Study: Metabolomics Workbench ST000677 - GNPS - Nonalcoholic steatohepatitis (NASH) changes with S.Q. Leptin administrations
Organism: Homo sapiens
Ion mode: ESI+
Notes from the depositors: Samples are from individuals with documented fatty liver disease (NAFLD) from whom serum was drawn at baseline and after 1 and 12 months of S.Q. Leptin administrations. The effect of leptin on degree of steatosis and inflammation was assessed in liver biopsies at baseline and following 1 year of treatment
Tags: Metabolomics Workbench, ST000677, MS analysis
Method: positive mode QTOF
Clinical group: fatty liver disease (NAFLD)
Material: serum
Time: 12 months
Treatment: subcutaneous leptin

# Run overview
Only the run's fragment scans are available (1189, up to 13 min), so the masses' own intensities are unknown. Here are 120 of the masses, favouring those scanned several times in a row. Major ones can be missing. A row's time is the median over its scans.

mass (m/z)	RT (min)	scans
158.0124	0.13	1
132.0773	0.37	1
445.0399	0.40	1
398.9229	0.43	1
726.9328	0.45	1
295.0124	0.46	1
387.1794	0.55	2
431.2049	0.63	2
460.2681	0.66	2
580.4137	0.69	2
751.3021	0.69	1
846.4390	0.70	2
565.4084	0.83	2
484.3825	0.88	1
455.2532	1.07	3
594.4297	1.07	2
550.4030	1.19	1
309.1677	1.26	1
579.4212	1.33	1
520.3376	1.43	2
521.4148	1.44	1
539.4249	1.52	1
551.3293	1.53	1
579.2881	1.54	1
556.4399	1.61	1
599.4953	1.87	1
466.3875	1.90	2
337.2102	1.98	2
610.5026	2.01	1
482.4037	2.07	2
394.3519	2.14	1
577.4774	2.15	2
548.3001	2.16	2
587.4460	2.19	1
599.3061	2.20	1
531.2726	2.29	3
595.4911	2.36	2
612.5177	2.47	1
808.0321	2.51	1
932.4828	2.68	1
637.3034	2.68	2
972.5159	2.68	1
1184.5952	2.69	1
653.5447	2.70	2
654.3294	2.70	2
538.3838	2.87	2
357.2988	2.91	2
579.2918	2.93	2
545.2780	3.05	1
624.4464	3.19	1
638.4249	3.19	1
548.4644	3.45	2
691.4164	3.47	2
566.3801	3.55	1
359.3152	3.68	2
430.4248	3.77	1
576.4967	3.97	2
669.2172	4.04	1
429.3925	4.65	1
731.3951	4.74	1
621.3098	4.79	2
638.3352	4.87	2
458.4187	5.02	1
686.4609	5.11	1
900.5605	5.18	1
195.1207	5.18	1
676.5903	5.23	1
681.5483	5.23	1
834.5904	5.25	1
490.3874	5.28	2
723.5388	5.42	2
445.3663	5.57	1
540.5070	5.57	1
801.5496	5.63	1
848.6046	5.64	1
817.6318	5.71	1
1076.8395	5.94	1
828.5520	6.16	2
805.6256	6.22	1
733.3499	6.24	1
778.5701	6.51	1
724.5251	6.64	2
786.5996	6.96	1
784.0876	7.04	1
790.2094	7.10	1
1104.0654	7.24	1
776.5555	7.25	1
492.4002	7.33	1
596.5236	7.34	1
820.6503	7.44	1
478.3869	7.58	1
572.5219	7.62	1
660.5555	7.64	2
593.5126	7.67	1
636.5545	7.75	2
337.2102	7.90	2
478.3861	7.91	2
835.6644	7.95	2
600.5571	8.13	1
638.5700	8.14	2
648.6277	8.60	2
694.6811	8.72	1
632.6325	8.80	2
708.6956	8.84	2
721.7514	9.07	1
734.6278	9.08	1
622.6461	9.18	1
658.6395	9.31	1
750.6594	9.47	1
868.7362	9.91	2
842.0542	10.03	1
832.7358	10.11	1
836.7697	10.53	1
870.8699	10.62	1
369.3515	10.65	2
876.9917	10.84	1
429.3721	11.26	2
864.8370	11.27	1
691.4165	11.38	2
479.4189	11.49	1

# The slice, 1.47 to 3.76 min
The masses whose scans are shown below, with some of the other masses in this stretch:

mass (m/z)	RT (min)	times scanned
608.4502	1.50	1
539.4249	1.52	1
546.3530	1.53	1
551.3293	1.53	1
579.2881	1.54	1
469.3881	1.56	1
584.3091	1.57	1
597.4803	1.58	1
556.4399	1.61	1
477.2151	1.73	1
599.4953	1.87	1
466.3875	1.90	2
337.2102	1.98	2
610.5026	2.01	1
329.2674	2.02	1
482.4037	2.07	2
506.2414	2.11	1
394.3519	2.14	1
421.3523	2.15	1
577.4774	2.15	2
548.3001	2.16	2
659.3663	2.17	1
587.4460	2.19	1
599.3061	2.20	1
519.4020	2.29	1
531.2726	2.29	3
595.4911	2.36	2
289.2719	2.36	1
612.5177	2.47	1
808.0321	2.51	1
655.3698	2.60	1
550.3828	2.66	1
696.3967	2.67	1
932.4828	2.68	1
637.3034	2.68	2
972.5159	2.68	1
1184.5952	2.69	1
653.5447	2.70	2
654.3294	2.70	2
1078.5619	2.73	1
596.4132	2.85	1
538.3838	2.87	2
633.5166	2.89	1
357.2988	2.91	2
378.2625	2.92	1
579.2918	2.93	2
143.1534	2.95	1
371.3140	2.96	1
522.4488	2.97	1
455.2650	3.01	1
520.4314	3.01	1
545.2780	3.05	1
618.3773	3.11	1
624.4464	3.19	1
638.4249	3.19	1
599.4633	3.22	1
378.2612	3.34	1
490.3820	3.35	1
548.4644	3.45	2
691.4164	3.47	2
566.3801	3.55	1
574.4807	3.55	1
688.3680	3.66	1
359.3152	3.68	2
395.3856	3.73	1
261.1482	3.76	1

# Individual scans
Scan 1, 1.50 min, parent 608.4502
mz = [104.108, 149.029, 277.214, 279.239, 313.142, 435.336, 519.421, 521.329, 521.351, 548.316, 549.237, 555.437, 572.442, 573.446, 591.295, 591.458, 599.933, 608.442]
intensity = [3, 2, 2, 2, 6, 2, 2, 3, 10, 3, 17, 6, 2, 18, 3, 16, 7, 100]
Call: By mass alone: 104.108 C5H14NO+.

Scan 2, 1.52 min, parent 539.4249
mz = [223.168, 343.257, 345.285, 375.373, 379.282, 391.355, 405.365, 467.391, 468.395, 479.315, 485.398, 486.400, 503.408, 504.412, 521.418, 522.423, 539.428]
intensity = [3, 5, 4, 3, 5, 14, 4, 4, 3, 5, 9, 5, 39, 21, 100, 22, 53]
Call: Likely formula C32H58O6 ([M+H]+, ion C32H59O6+).
Fragment ions:
m/z 539.428 C32H59O6+ (precursor)
m/z 521.418 C32H57O5+
m/z 503.408 C32H55O4+
m/z 485.398 C32H53O3+
m/z 467.391 C32H51O2+
m/z 391.355 C26H47O2+
m/z 379.282 C23H39O4+
Candidates for C32H58O6 [M+H]+, with the chance of each:
13,20-dioxodotriacontanedioic acid, O=C(O)CCCCCCCCCCCC(=O)CCCCCCC(=O)CCCCCCCCCCCC(=O)O, p=11%
other, p=89%

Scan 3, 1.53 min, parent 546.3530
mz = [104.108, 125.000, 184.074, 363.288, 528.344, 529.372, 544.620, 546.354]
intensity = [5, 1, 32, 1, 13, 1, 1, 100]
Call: LPC 20:3, C28H52NO7P, [M+H]+; lysophosphatidylcholine by its class-specific fragments. Double-bond position and branching are not determined.
Fragment ions:
m/z 546.354 C28H53NO7P+ (precursor)
m/z 528.344 C28H51NO6P+
m/z 184.074 C5H15NO4P+
m/z 104.108 C5H14NO+

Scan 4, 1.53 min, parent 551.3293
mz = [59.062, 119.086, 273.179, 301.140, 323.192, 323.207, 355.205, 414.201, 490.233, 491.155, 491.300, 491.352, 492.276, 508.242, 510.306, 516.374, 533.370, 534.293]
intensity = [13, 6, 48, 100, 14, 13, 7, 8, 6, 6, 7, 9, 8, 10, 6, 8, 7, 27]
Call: Ranked ion formulas (unconfirmed): C27H48N2NaO8+, score 0.09. By mass alone: 119.086 C9H11+.

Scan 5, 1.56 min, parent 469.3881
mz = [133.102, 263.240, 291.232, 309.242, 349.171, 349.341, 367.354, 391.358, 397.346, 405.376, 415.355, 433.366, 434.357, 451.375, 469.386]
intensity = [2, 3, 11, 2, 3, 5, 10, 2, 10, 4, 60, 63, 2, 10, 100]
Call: Likely formula C28H52O5 ([M+H]+, ion C28H53O5+).
Fragment ions:
m/z 469.386 C28H53O5+ (precursor)
m/z 433.366 C28H49O3+
m/z 415.355 C28H47O2+
m/z 397.346 C28H45O+
m/z 367.354 C24H47O2+

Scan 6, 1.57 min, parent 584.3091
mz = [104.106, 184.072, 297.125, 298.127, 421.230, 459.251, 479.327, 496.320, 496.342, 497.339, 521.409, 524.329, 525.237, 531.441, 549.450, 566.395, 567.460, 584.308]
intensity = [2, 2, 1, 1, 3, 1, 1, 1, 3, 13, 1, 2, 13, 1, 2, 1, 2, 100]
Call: Comes out with scan 3, and the two masses fit one molecule, C28H52NO7P, as [M+H]+ there and [M+K]+ here. A weak lead: LPC 20:3, C28H52NO7P, [M+K]+. Another ion of the same compound would help confirm this.
Fragment ions:
m/z 584.308 C28H52KNO7P+ (precursor)
m/z 525.237 C25H43KO7P+
m/z 497.339 C28H50O5P+
m/z 496.320 C27H47NO5P+
m/z 479.327 C28H48O4P+
m/z 104.106 C5H14NO+

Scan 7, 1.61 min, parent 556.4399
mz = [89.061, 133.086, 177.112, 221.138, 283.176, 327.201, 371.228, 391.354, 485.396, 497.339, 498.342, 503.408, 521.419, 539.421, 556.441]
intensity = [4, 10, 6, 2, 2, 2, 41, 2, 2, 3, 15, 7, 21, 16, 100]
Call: Tentatively Octaethylene glycol monododecyl ether, CCCCCCCCCCCCOCCOCCOCCOCCOCCOCCOCCOCCO or a related isomer (C28H58O9, [M+NH4]+). Likely class: Organooxygen compounds.
Fragment ions:
m/z 556.441 C28H62NO9+ (precursor)
m/z 391.354 C26H47O2+
m/z 371.228 C16H35O9+
m/z 327.201 C14H31O8+
m/z 221.138 C10H21O5+
m/z 177.112 C8H17O4+
m/z 133.086 C6H13O3+
m/z 89.061 C4H9O2+

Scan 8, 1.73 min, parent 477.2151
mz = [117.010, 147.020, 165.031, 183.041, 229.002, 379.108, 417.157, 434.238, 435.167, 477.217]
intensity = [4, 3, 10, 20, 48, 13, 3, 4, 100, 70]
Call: Ion formula probably C22H39O7P2+.
Fragment ions:
m/z 477.217 C22H39O7P2+ (precursor)
m/z 435.167 C19H33O7P2+
m/z 379.108 C15H25O7P2+
m/z 229.002 C5H11O6P2+
m/z 165.031 C5H10O4P+

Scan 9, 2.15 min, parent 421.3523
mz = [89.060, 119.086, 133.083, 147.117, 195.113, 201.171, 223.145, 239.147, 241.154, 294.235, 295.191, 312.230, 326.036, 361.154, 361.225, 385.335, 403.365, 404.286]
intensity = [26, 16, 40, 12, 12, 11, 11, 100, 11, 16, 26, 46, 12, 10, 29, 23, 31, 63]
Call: The ion is C23H49O6+. This scan alone may not settle the call.

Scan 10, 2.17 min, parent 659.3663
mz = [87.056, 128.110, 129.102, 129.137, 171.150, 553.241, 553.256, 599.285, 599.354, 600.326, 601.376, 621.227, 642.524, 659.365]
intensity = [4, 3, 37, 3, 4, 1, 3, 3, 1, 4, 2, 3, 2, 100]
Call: By mass alone: 171.150 C9H19N2O+, 87.056 C3H7N2O+.

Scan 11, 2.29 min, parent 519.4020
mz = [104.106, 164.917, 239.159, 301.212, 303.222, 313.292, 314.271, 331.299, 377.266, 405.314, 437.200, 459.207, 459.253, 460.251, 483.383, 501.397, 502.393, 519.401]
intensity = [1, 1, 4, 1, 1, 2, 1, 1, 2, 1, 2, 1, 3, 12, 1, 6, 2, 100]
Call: Ion formula probably C30H56NaO5+. Another ion of the same compound would help confirm this.

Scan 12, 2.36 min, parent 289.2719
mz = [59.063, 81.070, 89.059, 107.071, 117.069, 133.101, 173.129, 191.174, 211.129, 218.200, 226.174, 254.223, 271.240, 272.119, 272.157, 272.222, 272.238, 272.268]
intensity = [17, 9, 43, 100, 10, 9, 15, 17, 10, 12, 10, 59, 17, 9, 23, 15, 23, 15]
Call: Ranked ion formulas (unconfirmed): C17H37O3+, score 0.27. By mass alone: 89.059 C4H9O2+, 81.070 C6H9+. Commonly read as 89.059 (polyethylene glycol unit), though other structures fit.

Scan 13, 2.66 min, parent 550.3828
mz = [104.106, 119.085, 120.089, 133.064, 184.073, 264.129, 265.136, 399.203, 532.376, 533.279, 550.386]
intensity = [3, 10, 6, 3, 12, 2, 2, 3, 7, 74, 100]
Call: The ion is C28H57NO7P+.

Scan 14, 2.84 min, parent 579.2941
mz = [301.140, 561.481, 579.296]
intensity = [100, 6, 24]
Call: Ion formula probably C32H44NaO8+.
Fragment ions:
m/z 579.296 C32H44NaO8+ (precursor)
m/z 301.140 C16H22NaO4+

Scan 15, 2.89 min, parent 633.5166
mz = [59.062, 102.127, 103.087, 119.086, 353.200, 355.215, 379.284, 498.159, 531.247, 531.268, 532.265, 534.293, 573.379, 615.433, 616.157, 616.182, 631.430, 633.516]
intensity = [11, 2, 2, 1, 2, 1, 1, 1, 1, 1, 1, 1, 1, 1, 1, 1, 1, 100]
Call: By mass alone: 119.086 C9H11+, 103.087 C4H11N2O+, 102.127 C6H16N+.

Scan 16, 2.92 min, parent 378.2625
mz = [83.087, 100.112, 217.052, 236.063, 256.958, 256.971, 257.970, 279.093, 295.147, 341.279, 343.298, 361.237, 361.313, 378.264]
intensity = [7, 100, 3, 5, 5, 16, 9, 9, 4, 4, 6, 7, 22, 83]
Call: Likely formula C22H35NO4 ([M+H]+, ion C22H36NO4+).
Fragment ions:
m/z 378.264 C22H36NO4+ (precursor)
m/z 361.237 C22H33O4+
m/z 100.112 C6H14N+
m/z 83.087 C6H11+

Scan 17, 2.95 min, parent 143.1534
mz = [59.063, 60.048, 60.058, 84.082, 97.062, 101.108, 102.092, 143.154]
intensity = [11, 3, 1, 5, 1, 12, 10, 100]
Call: Ion formula probably C8H19N2+. The call may need more than this one scan.

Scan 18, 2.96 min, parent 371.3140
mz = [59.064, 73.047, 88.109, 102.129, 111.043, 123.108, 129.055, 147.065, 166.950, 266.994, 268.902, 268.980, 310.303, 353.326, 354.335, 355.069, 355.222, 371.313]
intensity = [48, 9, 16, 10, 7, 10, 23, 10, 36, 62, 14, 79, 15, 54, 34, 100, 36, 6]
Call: The ion is C22H43O4+. This scan alone may not settle the call.

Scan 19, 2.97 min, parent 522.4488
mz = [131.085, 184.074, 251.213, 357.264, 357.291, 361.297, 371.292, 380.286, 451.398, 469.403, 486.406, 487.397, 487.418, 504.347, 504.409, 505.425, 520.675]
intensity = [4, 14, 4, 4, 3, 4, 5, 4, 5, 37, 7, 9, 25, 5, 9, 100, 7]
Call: Ranked ion formulas (unconfirmed): C32H60NO4+, score 0.53. Top candidate: [M+NH4]+ of C32H56O4. Under C32H60NO4+: fragments: 505.425 C32H57O4+, 469.403 C32H53O2+. Mass differences fit NH3 to 505.425.

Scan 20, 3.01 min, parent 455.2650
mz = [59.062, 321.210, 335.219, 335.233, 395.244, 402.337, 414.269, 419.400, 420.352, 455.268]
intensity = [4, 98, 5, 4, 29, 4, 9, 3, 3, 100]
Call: Ranked ion formulas (unconfirmed): C25H35N4O4+, score 0.11. Mass differences fit C2H4O2 to 395.244.

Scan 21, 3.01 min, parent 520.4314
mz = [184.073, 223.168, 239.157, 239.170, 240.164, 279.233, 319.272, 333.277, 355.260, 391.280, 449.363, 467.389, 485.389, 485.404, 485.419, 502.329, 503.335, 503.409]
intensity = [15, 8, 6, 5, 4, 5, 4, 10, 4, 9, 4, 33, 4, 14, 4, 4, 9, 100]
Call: Ranked ion formulas (unconfirmed): C32H58NO4+, score 0.15.

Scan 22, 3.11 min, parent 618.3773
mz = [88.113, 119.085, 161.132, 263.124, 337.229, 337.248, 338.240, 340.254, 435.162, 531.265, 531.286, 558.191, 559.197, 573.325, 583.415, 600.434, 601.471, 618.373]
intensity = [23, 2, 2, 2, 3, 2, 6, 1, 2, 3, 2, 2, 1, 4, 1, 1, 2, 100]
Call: By mass alone: 161.132 C12H17+, 88.113 C5H14N+.

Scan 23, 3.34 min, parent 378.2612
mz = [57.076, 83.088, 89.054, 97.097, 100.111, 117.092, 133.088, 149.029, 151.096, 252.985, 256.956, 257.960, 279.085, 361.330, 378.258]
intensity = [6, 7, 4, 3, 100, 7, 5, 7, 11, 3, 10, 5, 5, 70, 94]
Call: By mass alone: 117.092 C6H13O2+, 100.111 C6H14N+.

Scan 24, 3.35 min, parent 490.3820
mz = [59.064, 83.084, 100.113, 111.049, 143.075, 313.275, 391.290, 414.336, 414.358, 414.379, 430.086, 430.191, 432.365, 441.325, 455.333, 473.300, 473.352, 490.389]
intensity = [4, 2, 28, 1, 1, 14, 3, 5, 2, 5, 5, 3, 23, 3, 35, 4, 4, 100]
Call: Ranked ion formulas (unconfirmed): C29H52N3OS+, score 0.23; C25H52N3O6+, score 0.08. By mass alone: 100.113 C6H14N+.

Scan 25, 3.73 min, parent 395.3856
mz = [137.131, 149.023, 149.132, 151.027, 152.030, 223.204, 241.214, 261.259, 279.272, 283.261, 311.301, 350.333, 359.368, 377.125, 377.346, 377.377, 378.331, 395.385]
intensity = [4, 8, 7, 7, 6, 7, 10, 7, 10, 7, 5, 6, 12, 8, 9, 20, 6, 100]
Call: Ion formula probably C26H51O2+. This scan alone may not settle the call.

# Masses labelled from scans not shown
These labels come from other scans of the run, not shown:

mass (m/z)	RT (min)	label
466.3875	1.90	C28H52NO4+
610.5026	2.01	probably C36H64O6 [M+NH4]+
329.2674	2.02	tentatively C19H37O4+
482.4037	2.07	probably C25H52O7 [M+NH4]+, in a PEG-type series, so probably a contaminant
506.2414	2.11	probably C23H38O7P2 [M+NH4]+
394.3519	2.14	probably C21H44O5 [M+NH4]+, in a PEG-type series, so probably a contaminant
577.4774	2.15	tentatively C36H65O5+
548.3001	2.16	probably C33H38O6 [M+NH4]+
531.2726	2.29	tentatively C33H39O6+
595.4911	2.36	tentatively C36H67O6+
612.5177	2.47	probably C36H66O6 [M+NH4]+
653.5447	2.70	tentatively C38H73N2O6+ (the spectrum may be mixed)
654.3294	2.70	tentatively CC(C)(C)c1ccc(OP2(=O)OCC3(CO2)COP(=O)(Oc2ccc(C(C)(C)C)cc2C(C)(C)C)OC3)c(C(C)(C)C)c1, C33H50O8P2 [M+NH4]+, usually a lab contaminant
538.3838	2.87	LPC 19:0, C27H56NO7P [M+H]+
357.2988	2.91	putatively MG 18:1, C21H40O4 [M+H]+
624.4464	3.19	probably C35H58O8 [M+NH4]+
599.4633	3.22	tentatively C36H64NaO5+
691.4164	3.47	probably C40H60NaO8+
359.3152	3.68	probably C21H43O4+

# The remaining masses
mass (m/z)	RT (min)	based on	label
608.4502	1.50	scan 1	unlabelled
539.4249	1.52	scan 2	probably C32H58O6 [M+H]+
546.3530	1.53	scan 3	LPC 20:3, C28H52NO7P [M+H]+
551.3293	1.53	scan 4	unlabelled
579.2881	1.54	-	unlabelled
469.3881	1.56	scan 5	probably C28H52O5 [M+H]+
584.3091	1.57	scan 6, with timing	probably [M+K]+ of the molecule that gives 546.3530 (LPC 20:3)
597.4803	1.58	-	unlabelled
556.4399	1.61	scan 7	tentatively Octaethylene glycol monododecyl ether or an isomer, C28H58O9 [M+NH4]+, usually a lab contaminant
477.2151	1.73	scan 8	tentatively C22H39O7P2+
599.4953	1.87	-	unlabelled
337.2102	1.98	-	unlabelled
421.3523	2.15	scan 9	probably C23H49O6+
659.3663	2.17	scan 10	unlabelled
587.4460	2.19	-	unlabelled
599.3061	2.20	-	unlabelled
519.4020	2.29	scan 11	tentatively C30H56NaO5+
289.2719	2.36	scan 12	unlabelled
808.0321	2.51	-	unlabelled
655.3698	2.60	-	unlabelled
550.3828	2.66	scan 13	probably C28H57NO7P+
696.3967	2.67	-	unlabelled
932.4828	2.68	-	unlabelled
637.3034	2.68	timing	probably [M+H]+ of the molecule that gives 654.3294 (C33H50O8P2), usually a lab contaminant
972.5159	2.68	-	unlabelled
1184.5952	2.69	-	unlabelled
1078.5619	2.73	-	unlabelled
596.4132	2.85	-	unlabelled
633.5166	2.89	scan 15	unlabelled
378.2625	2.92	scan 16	probably C22H35NO4 [M+H]+
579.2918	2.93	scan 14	tentatively C32H44NaO8+
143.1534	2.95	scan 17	tentatively C8H19N2+
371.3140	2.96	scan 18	probably C22H43O4+
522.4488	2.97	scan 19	unlabelled
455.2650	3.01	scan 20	unlabelled
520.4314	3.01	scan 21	unlabelled
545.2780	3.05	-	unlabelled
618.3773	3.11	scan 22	unlabelled
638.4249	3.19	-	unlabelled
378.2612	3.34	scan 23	unlabelled
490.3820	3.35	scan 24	unlabelled
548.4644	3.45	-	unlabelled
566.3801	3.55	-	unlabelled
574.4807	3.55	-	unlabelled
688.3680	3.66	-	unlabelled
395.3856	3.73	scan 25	tentatively C26H51O2+
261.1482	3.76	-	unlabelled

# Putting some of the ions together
- At 1.53 min, 2 masses probably come from one molecule, LPC 20:3 (C28H52NO7P): 546.3530 [M+H]+ and 584.3091 [M+K]+.
- At 2.70 min, 2 masses probably come from one molecule, tentatively CC(C)(C)c1ccc(OP2(=O)OCC3(CO2)COP(=O)(Oc2ccc(C(C)(C)C)cc2C(C)(C)C)OC3)c(C(C)(C)C)c1 (C33H50O8P2), usually a lab contaminant: 654.3294 [M+NH4]+ and 637.3034 [M+H]+.